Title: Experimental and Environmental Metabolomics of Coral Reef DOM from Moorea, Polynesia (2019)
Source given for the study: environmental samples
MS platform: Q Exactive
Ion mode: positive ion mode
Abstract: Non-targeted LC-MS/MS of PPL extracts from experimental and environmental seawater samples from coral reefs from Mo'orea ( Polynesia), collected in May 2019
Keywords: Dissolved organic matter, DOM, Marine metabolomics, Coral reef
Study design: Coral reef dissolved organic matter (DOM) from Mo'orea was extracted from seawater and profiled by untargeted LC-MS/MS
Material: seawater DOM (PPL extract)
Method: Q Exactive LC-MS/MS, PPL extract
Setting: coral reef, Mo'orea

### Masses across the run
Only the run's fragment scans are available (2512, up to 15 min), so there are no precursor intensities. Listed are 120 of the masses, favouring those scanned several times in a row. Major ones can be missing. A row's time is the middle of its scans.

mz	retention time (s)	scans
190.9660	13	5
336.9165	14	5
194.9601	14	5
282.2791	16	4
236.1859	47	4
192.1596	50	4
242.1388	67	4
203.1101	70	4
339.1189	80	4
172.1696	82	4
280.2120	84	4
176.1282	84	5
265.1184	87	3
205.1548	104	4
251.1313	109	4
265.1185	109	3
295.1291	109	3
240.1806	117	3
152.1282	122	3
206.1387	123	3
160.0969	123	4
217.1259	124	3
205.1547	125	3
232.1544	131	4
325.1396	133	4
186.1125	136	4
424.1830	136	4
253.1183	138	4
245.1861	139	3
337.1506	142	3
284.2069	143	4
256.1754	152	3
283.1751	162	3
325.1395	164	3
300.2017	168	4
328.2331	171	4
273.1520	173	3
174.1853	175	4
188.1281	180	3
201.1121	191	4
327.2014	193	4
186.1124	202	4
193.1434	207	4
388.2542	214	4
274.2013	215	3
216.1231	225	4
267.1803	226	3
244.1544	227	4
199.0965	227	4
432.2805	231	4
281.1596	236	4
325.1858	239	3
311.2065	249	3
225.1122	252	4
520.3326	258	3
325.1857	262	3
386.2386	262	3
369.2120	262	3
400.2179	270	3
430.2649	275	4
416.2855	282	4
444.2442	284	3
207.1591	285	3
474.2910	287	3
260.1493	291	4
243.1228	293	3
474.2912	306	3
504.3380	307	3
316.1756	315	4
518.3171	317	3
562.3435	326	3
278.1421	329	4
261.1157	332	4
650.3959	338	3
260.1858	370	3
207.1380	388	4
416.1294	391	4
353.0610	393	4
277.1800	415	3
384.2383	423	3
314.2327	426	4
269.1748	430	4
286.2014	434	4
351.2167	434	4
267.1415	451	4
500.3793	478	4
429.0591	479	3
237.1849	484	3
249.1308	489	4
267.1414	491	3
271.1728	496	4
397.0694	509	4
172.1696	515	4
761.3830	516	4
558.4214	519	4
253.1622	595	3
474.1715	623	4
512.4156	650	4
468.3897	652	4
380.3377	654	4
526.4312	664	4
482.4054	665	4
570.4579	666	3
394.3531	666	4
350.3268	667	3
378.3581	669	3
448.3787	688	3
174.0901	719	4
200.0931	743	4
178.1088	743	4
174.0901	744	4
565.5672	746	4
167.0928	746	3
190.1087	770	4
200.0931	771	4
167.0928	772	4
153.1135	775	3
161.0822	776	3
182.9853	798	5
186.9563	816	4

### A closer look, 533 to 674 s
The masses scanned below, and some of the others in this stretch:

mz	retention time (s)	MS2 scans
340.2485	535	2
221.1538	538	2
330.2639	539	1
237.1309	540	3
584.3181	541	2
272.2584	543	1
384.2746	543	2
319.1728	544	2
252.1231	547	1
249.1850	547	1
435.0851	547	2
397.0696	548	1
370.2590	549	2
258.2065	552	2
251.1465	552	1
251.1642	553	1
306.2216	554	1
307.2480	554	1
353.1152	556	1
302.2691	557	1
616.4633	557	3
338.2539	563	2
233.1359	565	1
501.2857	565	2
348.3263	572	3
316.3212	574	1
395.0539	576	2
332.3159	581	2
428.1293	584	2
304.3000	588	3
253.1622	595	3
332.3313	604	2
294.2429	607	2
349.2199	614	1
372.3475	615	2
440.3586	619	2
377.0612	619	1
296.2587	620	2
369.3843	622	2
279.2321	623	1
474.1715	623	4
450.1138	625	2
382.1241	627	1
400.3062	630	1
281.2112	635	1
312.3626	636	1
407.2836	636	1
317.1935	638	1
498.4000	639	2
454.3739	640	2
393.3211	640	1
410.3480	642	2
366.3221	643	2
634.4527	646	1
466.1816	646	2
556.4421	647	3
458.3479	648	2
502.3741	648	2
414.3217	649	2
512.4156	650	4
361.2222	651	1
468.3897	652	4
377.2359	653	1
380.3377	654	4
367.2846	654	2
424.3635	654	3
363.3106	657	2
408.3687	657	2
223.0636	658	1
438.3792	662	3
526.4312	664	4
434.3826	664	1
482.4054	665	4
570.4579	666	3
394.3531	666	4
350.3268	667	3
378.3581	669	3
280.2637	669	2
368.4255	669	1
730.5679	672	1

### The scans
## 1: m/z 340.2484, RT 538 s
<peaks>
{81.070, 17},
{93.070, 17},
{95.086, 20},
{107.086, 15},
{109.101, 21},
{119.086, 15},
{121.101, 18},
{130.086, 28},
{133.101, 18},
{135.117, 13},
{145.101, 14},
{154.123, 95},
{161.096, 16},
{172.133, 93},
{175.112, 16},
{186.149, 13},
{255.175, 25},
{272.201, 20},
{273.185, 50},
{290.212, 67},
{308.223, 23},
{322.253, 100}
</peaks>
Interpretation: Ion C19H34NO4+, likely [M+H]+ of C19H33NO4; structure open.
Assigned peaks: 308.223: C18H30NO3+ (CH4O lost); 290.212: C18H28NO2+; 273.185: C18H25O2+; 272.201: C18H26NO+; 255.175: C18H23O+; 186.149: C10H20NO2+; 175.112: C12H15O+; 172.133: C9H18NO2+; 161.096: C11H13O+; 154.123: C9H16NO+; 145.101: C11H13+; 135.117: C10H15+; 133.101: C10H13+; 130.086: C6H12NO2+; 121.101: C9H13+; 119.086: C9H11+; 109.101: C8H13+; 107.086: C8H11+; 95.086: C7H11+; 93.070: C7H9+; 81.070: C6H9+

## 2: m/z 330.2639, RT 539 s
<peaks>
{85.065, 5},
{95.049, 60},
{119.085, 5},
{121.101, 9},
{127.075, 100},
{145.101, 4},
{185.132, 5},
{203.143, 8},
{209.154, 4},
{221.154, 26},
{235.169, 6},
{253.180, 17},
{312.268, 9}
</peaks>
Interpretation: Ion C18H36NO4+, likely [M+NH4]+ of C18H32O4; structure open.
Assigned peaks: 253.180: C15H25O3+; 235.169: C15H23O2+; 145.101: C11H13+; 127.075: C7H11O2+; 121.101: C9H13+; 119.085: C9H11+; 95.049: C6H7O+; 85.065: C5H9O+

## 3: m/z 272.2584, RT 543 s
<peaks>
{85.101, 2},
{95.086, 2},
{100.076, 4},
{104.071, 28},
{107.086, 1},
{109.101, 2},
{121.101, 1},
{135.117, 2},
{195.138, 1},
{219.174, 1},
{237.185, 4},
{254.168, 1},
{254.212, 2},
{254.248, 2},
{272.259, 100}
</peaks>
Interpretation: Ion C16H34NO2+, likely [M+H]+ of C16H33NO2; structure open.
Assigned peaks: 272.259: C16H34NO2+ precursor; 254.248: C16H32NO+ (H2O lost); 135.117: C10H15+; 121.101: C9H13+; 109.101: C8H13+; 107.086: C8H11+; 104.071: C4H10NO2+; 100.076: C5H10NO+; 95.086: C7H11+; 85.101: C6H13+

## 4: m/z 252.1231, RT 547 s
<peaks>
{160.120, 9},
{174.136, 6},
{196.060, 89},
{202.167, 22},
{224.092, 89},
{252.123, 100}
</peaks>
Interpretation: [M+H]+ of C13H17NO4, probably CCOC(=O)c1cc(C(=O)OCC)c(C)nc1C. Class: Pyridines and derivatives.
Assigned peaks: 252.123: C13H18NO4+ precursor; 224.092: C11H14NO4+ (C2H4 lost); 196.060: C9H10NO4+ (C4H8 lost)
Candidates for C13H17NO4 [M+H]+, with the chance of each: CCOC(=O)c1cc(C(=O)OCC)c(C)nc1C, p=71%; diethyl 2-ethylpyridine-3,5-dicarboxylate, CCOC(=O)c1cnc(CC)c(C(=O)OCC)c1, p=8%; something else, p=21%

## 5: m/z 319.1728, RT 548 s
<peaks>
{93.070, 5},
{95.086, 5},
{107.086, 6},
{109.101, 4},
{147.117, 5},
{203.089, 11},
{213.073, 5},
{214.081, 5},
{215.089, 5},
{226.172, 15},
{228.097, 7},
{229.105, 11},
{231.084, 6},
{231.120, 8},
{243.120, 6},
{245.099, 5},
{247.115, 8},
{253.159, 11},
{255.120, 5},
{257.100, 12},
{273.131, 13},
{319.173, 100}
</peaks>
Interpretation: Precursor loses C2H6O to 273.131. Fragments with one fitting formula: 147.117 C11H15+, 109.101 C8H13+, 107.086 C8H11+, 95.086 C7H11+, 93.070 C7H9+. Formula candidates: C19H27O2S+, score 0.14. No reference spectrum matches.

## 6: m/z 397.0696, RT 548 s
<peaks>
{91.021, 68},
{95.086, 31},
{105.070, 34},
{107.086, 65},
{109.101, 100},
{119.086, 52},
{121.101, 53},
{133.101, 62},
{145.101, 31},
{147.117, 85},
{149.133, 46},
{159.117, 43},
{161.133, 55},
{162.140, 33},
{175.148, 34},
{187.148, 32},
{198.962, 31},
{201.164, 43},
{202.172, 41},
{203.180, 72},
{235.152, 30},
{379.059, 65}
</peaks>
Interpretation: Precursor loses H2O to 379.059. Fragments with one fitting formula: 161.133 C12H17+, 159.117 C12H15+, 149.133 C11H17+, 147.117 C11H15+, 145.101 C11H13+, 133.101 C10H13+, 121.101 C9H13+, 119.086 C9H11+, 109.101 C8H13+, 107.086 C8H11+, 105.070 C8H9+, 95.086 C7H11+. No confident formula. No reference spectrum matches.

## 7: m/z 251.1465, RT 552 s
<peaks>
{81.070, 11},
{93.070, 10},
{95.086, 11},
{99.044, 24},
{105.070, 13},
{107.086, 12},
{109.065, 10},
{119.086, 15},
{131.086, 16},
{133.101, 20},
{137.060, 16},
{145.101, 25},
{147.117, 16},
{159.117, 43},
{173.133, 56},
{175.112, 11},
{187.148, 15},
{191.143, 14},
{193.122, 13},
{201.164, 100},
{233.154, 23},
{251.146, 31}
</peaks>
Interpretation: Best ion formula, uncertain: C15H23OS+.
Assigned peaks: 251.146: C15H23OS+ precursor; 201.164: C15H21+ (H2OS lost); 191.143: C13H19O+ (C2H4S lost); 187.148: C14H19+ (CH4OS lost); 175.112: C12H15O+ (C3H8S lost); 173.133: C13H17+ (C2H6OS lost); 159.117: C12H15+ (C3H8OS lost); 147.117: C11H15+; 145.101: C11H13+; 133.101: C10H13+; 131.086: C10H11+; 119.086: C9H11+; 109.065: C7H9O+; 107.086: C8H11+; 105.070: C8H9+; 95.086: C7H11+; 93.070: C7H9+; 81.070: C6H9+

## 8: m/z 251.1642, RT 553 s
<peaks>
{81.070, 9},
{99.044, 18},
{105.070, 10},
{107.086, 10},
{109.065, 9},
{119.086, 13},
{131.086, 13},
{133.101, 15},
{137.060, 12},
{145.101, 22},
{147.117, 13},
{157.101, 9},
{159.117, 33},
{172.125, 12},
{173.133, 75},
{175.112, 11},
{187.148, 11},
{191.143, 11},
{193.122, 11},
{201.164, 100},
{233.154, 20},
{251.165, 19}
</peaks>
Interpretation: Ion C15H23O3+, likely [M+H]+ of C15H22O3; structure open.
Assigned peaks: 251.165: C15H23O3+ precursor; 233.154: C15H21O2+ (H2O lost); 193.122: C12H17O2+ (C3H6O lost); 191.143: C13H19O+ (C2H4O2 lost); 187.148: C14H19+ (CH2O2 + H2O lost); 175.112: C12H15O+ (C3H8O2 lost); 173.133: C13H17+ (C2H6O3 lost); 172.125: C13H16+•; 159.117: C12H15+ (C3H8O3 lost); 157.101: C12H13+; 147.117: C11H15+; 145.101: C11H13+; 137.060: C8H9O2+; 133.101: C10H13+; 131.086: C10H11+; 119.086: C9H11+; 109.065: C7H9O+; 107.086: C8H11+; 105.070: C8H9+; 99.044: C5H7O2+; 81.070: C6H9+

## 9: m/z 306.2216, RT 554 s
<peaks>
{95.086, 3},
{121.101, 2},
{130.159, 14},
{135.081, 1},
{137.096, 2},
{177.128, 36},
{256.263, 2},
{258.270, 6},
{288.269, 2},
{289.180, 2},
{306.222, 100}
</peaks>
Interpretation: Fragments with one fitting formula: 130.159 C8H20N+, 95.086 C7H11+. No confident formula. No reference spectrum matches.

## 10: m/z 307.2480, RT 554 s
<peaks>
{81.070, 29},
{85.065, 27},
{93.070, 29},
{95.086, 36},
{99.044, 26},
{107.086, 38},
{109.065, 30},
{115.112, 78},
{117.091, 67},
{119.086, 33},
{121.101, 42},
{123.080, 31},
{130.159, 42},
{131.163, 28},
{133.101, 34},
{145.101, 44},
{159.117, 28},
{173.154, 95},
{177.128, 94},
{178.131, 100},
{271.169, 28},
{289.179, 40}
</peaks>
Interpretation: Ion C16H35O5+, likely [M+H]+ of C16H34O5; structure open.
Assigned peaks: 173.154: C10H21O2+; 159.117: C12H15+; 145.101: C11H13+; 133.101: C10H13+; 123.080: C8H11O+; 121.101: C9H13+; 119.086: C9H11+; 117.091: C6H13O2+; 115.112: C7H15O+; 109.065: C7H9O+; 107.086: C8H11+; 99.044: C5H7O2+; 95.086: C7H11+; 93.070: C7H9+; 85.065: C5H9O+; 81.070: C6H9+
Candidates for C16H34O5 [M+H]+, with the chance of each: CCCCOCC(C)OCC(C)OCC(C)OCC(C)O, p=9%; 2-[2-[2-(2-butoxypropoxy)propoxy]propoxy]propan-1-ol, CCCCOC(C)COC(C)COC(C)COC(C)CO, p=4%; something else, p=87%

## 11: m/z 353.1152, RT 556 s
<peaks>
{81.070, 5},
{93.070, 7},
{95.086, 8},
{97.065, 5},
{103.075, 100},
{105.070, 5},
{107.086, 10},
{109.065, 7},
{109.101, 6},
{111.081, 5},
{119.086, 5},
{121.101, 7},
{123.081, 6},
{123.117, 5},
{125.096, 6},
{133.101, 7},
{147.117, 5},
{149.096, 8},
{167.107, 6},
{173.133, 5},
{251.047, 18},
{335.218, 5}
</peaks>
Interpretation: Best ion formula, uncertain: C17H22O6P+. Class: Organic phosphoric acids and derivatives. This scan alone may not settle the call.
Assigned peaks: 251.047: C12H12O4P+; 173.133: C13H17+; 167.107: C10H15O2+; 149.096: C10H13O+; 147.117: C11H15+; 133.101: C10H13+; 125.096: C8H13O+; 123.117: C9H15+; 123.081: C8H11O+; 121.101: C9H13+; 119.086: C9H11+; 111.081: C7H11O+; 109.101: C8H13+; 109.065: C7H9O+; 107.086: C8H11+; 105.070: C8H9+; 103.075: C5H11O2+; 97.065: C6H9O+; 95.086: C7H11+; 93.070: C7H9+; 81.070: C6H9+
Candidates for C17H21O6P [M+H]+, with the chance of each: COCCOCCOP(=O)(Oc1ccccc1)Oc1ccccc1 (in silico), p=12%; something else, p=88%

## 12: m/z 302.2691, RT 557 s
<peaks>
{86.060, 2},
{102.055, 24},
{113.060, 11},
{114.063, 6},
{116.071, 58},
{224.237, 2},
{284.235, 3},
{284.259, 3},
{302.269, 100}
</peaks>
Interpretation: Likely CCCCCCCCCCCCCNC(C(=O)O)C(C)O or a close isomer (C17H35NO3, [M+H]+).
Assigned peaks: 302.269: C17H36NO3+ precursor; 284.259: C17H34NO2+ (H2O lost); 224.237: C15H30N+ (C2H6O3 lost); 116.071: C5H10NO2+; 113.060: C6H9O2+; 102.055: C4H8NO2+; 86.060: C4H8NO+

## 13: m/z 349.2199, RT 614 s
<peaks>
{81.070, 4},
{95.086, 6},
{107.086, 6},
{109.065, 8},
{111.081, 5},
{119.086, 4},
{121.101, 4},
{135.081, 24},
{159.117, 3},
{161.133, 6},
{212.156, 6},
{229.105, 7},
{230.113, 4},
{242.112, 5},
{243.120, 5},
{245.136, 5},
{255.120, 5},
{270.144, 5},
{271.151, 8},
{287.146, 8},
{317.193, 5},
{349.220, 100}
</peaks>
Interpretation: Precursor loses CH4O to 317.193. Formula candidates: C21H33O2S+, score 0.63. If C21H33O2S+: fragment formulas: 317.193 C20H29OS+, 287.146 C18H23OS+, 271.151 C18H23S+, 245.136 C16H21S+, 161.133 C12H17+, 159.117 C12H15+, 135.081 C9H11O+, 121.101 C9H13+, 119.086 C9H11+, 111.081 C7H11O+, 109.065 C7H9O+, 107.086 C8H11+, 95.086 C7H11+, 81.070 C6H9+. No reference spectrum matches.

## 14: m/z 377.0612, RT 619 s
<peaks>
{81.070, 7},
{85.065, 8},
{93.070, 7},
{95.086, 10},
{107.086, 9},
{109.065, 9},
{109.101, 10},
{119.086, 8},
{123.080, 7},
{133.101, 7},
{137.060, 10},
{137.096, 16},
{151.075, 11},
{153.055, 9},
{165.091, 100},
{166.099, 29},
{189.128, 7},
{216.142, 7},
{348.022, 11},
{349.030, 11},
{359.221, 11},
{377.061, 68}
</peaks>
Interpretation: Precursor loses C2H4 to 349.030. Fragments with one fitting formula: 165.091 C10H13O2+, 153.055 C8H9O3+, 151.075 C9H11O2+, 137.096 C9H13O+, 137.060 C8H9O2+, 133.101 C10H13+, 123.080 C8H11O+, 119.086 C9H11+, 109.101 C8H13+, 109.065 C7H9O+, 107.086 C8H11+, 95.086 C7H11+, 93.070 C7H9+, 85.065 C5H9O+, 81.070 C6H9+. Formula candidates: C19H18ClO4S+, score 0.21. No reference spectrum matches.

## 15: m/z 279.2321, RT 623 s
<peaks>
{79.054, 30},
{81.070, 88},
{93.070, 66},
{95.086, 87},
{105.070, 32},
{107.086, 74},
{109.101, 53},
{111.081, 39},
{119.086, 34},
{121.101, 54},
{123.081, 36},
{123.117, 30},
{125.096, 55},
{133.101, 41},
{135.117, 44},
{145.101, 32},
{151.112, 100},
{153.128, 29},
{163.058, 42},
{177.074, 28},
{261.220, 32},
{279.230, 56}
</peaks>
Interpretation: Ion formula C18H31O2+; adduct and structure open. This scan alone may not settle the call.
Assigned peaks: 279.230: C18H31O2+ precursor; 153.128: C10H17O+; 151.112: C10H15O+; 145.101: C11H13+; 135.117: C10H15+; 133.101: C10H13+; 125.096: C8H13O+; 123.117: C9H15+; 123.081: C8H11O+; 121.101: C9H13+; 119.086: C9H11+; 111.081: C7H11O+; 109.101: C8H13+; 107.086: C8H11+; 105.070: C8H9+; 95.086: C7H11+; 93.070: C7H9+; 81.070: C6H9+; 79.054: C6H7+

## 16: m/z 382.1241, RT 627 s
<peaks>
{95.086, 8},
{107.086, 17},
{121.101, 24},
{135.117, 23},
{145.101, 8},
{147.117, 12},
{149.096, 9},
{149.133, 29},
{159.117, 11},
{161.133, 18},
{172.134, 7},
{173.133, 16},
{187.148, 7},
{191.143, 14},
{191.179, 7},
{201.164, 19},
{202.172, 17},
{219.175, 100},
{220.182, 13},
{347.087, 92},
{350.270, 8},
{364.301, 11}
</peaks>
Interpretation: Precursor loses H2O + NH3 to 347.087. Fragments with one fitting formula: 173.133 C13H17+, 172.134 C9H18NO2+, 161.133 C12H17+, 159.117 C12H15+, 149.133 C11H17+, 149.096 C10H13O+, 147.117 C11H15+, 145.101 C11H13+, 135.117 C10H15+, 121.101 C9H13+, 107.086 C8H11+, 95.086 C7H11+. Formula candidates: C12H26NNaO9P+, score 0.13. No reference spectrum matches.

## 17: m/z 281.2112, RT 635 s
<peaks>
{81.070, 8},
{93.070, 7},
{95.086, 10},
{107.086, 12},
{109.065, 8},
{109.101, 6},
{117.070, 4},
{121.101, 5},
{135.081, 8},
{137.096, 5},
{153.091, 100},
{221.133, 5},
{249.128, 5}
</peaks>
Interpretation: Ion C17H29O3+, likely [M+H]+ of C17H28O3; structure open.
Assigned peaks: 153.091: C9H13O2+; 137.096: C9H13O+; 135.081: C9H11O+; 121.101: C9H13+; 117.070: C9H9+; 109.101: C8H13+; 109.065: C7H9O+; 107.086: C8H11+; 95.086: C7H11+; 93.070: C7H9+; 81.070: C6H9+

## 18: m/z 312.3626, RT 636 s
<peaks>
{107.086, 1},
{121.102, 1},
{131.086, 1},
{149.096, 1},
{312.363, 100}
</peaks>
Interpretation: Best ion formula, uncertain: C21H46N+.

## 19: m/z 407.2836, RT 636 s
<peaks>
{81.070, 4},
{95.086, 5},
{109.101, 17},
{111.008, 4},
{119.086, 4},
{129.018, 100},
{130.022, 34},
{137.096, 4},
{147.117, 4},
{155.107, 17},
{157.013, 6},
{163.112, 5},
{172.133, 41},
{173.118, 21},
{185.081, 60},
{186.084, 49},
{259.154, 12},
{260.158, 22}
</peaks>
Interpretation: Best ion formula, uncertain: C20H40NO7+. Class: Carboxylic acids and derivatives. What was isolated is the M+1 isotope of that ion.

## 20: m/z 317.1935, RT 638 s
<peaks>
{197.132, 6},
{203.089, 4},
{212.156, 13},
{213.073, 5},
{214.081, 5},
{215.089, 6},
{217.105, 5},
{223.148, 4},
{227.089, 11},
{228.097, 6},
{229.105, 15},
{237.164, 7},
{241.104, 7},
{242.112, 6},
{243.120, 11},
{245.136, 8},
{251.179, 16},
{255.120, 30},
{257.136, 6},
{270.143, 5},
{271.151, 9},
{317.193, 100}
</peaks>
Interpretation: Precursor loses C2H6O to 271.151. Formula candidates: C20H29OS+, score 0.90. If C20H29OS+: fragments: 271.151 C18H23S+, 257.136 C17H21S+, 255.120 C17H19S+, 251.179 C19H23+, 245.136 C16H21S+, 243.120 C16H19S+, 237.164 C18H21+, 229.105 C15H17S+, 223.148 C17H19+, 217.105 C14H17S+, 215.089 C14H15S+, 203.089 C13H15S+, 197.132 C15H17+. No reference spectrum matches.

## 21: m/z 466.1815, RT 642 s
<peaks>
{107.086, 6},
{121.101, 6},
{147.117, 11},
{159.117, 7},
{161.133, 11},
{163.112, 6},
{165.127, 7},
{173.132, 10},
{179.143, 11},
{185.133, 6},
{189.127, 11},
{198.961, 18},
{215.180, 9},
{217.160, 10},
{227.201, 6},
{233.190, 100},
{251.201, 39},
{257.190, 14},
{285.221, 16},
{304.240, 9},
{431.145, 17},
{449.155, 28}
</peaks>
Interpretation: Precursor loses NH3 to 449.155, H2O + NH3 to 431.145. Fragments with one fitting formula: 173.132 C13H17+, 165.127 C11H17O+, 163.112 C11H15O+, 161.133 C12H17+, 159.117 C12H15+, 147.117 C11H15+, 121.101 C9H13+, 107.086 C8H11+. No confident formula. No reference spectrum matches.

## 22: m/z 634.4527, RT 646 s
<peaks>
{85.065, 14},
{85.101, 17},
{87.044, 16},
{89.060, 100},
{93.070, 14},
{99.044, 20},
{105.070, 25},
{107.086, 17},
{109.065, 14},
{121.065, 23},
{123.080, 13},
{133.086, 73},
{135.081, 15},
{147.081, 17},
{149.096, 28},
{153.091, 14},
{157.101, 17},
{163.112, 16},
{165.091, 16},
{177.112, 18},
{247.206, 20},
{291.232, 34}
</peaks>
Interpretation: [M+NH4]+ of C33H60O10, probably Nonoxynol-9, CCCCCCCCCc1ccc(OCCOCCOCCOCCOCCOCCOCCOCCOCCO)cc1.
Assigned peaks: 291.232: C19H31O2+ from *CCOCCOc1ccc(CCCCCCCCC)cc1; 247.206: C17H27O+ from *CCOc1ccc(CCCCCCCCC)cc1; 177.112: C8H17O4+ from *CCOCCOCCOCCO; 165.091: C10H13O2+; 163.112: C11H15O+; 157.101: C12H13+; 153.091: C9H13O2+; 149.096: C10H13O+; 147.081: C10H11O+; 135.081: C9H11O+; 133.086: C6H13O3+ from *CCOCCOCCO; 123.080: C8H11O+; 121.065: C8H9O+; 109.065: C7H9O+; 107.086: C8H11+; 105.070: C8H9+; 99.044: C5H7O2+; 93.070: C7H9+; 89.060: C4H9O2+ from *CCOCCO; 87.044: C4H7O2+; 85.101: C6H13+ from *CCCCCC; 85.065: C5H9O+
Candidates for C33H60O10 [M+NH4]+, with the chance of each: Nonoxynol-9, CCCCCCCCCc1ccc(OCCOCCOCCOCCOCCOCCOCCOCCOCCO)cc1, p=78%; CCCCCCCCCc1ccccc1OCCOCCOCCOCCOCCOCCOCCOCCOCCO, p=7%; CCC(C)CCC(CC)c1ccc(OCCOCCOCCOCCOCCOCCOCCOCCOCCO)cc1, p=5%; something else, p=10%

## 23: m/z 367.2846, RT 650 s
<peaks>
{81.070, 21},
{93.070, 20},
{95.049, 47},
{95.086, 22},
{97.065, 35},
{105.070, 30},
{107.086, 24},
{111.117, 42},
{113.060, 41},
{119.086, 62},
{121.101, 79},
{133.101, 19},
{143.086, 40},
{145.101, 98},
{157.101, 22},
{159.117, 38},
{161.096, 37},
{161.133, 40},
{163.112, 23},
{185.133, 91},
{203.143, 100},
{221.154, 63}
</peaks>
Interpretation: Ion formula C22H39O4+; adduct and structure open.
Assigned peaks: 221.154: C14H21O2+; 185.133: C14H17+; 163.112: C11H15O+; 161.133: C12H17+; 161.096: C11H13O+; 159.117: C12H15+; 157.101: C12H13+; 145.101: C11H13+; 143.086: C11H11+; 133.101: C10H13+; 121.101: C9H13+; 119.086: C9H11+; 113.060: C6H9O2+; 111.117: C8H15+; 107.086: C8H11+; 105.070: C8H9+; 97.065: C6H9O+; 95.086: C7H11+; 95.049: C6H7O+; 93.070: C7H9+; 81.070: C6H9+

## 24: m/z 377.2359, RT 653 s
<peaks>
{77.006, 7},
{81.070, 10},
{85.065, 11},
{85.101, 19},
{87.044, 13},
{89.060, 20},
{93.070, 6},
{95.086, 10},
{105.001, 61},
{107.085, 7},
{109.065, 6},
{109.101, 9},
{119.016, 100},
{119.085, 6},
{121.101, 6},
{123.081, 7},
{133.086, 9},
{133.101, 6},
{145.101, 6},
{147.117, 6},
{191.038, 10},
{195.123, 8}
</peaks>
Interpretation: Ion C19H37O5S+, likely [M+H]+ of C19H36O5S; structure open. This scan alone may not settle the call.
Assigned peaks: 195.123: C8H19O5+; 191.038: C7H11O4S+; 147.117: C11H15+; 145.101: C11H13+; 133.101: C10H13+; 123.081: C8H11O+; 121.101: C9H13+; 119.085: C9H11+; 119.016: C4H7O2S+; 109.101: C8H13+; 109.065: C7H9O+; 107.085: C8H11+; 105.001: C3H5O2S+; 95.086: C7H11+; 93.070: C7H9+; 87.044: C4H7O2+; 85.101: C6H13+; 85.065: C5H9O+; 81.070: C6H9+; 77.006: C2H5OS+

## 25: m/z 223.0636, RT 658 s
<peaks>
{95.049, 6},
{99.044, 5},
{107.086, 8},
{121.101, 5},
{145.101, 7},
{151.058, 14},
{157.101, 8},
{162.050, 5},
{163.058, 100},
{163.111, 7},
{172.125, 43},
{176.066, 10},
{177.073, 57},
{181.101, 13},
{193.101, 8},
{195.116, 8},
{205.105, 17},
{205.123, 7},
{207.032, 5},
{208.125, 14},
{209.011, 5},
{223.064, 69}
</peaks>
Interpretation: Fragments with one fitting formula: 107.086 C8H11+, 99.044 C5H7O2+, 95.049 C6H7O+. No confident formula. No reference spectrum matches.

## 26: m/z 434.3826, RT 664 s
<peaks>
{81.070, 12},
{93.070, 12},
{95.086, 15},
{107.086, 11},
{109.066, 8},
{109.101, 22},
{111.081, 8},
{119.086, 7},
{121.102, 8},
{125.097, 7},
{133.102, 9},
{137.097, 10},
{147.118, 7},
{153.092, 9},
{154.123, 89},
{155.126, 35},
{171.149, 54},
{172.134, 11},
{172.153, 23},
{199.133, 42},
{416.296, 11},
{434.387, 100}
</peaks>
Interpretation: Fragments with one fitting formula: 171.149 C9H19N2O+, 154.123 C9H16NO+, 125.097 C8H13O+, 119.086 C9H11+, 109.101 C8H13+, 107.086 C8H11+, 95.086 C7H11+, 93.070 C7H9+, 81.070 C6H9+. No confident formula. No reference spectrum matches.

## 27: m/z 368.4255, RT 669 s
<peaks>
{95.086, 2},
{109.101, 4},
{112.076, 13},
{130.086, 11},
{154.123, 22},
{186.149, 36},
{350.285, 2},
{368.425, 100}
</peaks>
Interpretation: Fragments with one fitting formula: 154.123 C9H16NO+, 130.086 C6H12NO2+, 112.076 C6H10NO+, 109.101 C8H13+. No confident formula. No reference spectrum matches.

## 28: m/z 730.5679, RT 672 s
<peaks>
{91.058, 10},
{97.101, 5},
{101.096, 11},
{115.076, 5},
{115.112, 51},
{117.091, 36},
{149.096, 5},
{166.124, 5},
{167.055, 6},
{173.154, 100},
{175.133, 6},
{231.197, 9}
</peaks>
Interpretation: Ion C37H80NO12+, likely [M+NH4]+ of C37H76O12; structure open.
Assigned peaks: 175.133: C9H19O3+; 173.154: C10H21O2+; 167.055: C5H11O6+; 166.124: C10H16NO+; 149.096: C10H13O+; 117.091: C6H13O2+; 115.112: C7H15O+; 115.076: C6H11O2+; 101.096: C6H13O+; 97.101: C7H13+
Candidates for C37H76O12 [M+NH4]+, with the chance of each: CCCCOCC(C)OCC(C)OCC(C)OCC(C)OCC(C)OCC(C)OCC(C)OCC(C)OCC(C)OCC(C)OCC(C)O, p=38%; CCCCOC(C)COC(C)COC(C)COC(C)COC(C)COC(C)COC(C)COC(C)COC(C)COC(C)COC(C)CO, p=13%; CCCCOCCCOCCCOCCCOCCCOCCCOCCCOCCCOCCCOCCCOCCCOCCCO, p=3%; something else, p=46%

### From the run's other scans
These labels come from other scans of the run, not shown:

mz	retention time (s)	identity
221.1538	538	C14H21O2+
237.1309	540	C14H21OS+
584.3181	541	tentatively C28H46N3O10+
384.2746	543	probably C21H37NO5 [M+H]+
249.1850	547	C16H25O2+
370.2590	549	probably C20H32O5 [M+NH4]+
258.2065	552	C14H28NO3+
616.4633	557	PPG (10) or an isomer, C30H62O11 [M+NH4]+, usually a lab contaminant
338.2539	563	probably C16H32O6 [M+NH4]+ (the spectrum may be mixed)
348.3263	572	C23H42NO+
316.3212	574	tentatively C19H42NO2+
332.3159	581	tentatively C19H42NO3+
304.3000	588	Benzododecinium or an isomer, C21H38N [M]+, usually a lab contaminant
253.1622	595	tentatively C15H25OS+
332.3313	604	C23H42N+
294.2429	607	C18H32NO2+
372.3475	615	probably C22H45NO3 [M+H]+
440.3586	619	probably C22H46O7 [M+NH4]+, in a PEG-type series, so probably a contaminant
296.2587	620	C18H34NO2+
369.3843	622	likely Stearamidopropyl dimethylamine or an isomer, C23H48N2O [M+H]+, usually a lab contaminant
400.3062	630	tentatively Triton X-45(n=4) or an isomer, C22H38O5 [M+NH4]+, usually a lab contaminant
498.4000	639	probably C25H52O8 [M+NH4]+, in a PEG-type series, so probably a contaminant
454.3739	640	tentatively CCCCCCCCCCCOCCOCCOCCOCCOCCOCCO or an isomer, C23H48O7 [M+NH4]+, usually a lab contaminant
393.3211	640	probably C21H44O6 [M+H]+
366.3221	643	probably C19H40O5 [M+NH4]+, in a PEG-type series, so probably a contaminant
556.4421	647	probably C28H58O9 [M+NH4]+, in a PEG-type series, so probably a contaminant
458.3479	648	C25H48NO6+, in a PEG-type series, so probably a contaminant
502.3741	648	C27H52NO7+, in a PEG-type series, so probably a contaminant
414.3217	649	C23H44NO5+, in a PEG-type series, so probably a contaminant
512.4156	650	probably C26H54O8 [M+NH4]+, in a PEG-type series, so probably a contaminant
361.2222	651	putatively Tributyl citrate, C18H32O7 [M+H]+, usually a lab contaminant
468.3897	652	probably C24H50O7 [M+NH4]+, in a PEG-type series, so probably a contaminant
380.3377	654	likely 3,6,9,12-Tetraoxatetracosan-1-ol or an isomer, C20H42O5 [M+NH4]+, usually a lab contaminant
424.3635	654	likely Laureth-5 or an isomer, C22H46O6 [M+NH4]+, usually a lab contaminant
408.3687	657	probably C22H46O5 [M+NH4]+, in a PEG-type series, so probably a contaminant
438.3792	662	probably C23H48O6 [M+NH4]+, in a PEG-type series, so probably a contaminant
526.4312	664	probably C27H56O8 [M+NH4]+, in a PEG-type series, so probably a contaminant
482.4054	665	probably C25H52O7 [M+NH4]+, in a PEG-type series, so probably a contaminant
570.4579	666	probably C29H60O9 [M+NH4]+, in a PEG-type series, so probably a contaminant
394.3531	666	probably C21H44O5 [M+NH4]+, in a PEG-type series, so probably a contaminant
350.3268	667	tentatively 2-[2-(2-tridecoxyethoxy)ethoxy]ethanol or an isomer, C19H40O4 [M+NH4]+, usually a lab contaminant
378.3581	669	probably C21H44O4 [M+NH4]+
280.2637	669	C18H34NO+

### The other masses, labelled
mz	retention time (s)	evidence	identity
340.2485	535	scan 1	probably C19H33NO4 [M+H]+
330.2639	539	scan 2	probably C18H32O4 [M+NH4]+
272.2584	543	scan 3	probably C16H33NO2 [M+H]+
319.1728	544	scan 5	unknown
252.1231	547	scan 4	likely CCOC(=O)c1cc(C(=O)OCC)c(C)nc1C, C13H17NO4 [M+H]+
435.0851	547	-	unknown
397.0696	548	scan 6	unknown
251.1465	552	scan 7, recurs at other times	tentatively C15H23OS+ (perhaps background, or a peak's tail)
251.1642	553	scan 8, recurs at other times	probably C15H22O3 [M+H]+ (perhaps background, or a peak's tail)
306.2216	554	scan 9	unknown
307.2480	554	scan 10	probably C16H34O5 [M+H]+
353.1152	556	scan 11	tentatively C17H22O6P+
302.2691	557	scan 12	likely CCCCCCCCCCCCCNC(C(=O)O)C(C)O or an isomer, C17H35NO3 [M+H]+
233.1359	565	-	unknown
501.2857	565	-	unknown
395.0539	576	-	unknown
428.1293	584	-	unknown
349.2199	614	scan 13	unknown
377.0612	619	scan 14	unknown
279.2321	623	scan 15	probably C18H31O2+
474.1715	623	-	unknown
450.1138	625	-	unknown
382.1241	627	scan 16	unknown
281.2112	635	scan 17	probably C17H28O3 [M+H]+
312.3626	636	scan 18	tentatively C21H46N+
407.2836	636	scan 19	perhaps an isotope peak of C20H40NO7+
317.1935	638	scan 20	unknown
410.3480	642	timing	probably [M+NH4]+ of the molecule that gives 393.3211 (C21H44O6)
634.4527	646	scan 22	likely Nonoxynol-9, C33H60O10 [M+NH4]+, usually a lab contaminant
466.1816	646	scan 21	unknown
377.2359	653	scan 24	probably C19H36O5S [M+H]+
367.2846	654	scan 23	C22H39O4+
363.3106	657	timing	probably [M+H]+ of the molecule that gives 380.3377 (likely 3,6,9,12-Tetraoxatetracosan-1-ol or an isomer), usually a lab contaminant
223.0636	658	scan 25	unknown
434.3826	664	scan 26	unknown
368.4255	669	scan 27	unknown
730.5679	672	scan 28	probably C37H76O12 [M+NH4]+

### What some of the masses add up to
- At 640 s, 2 masses probably come from one molecule, C21H44O6: 393.3211 [M+H]+ and 410.3480 [M+NH4]+.
- At 654 s, 2 masses probably come from one molecule, likely 3,6,9,12-Tetraoxatetracosan-1-ol or an isomer (C20H42O5), usually a lab contaminant: 380.3377 [M+NH4]+ and 363.3106 [M+H]+.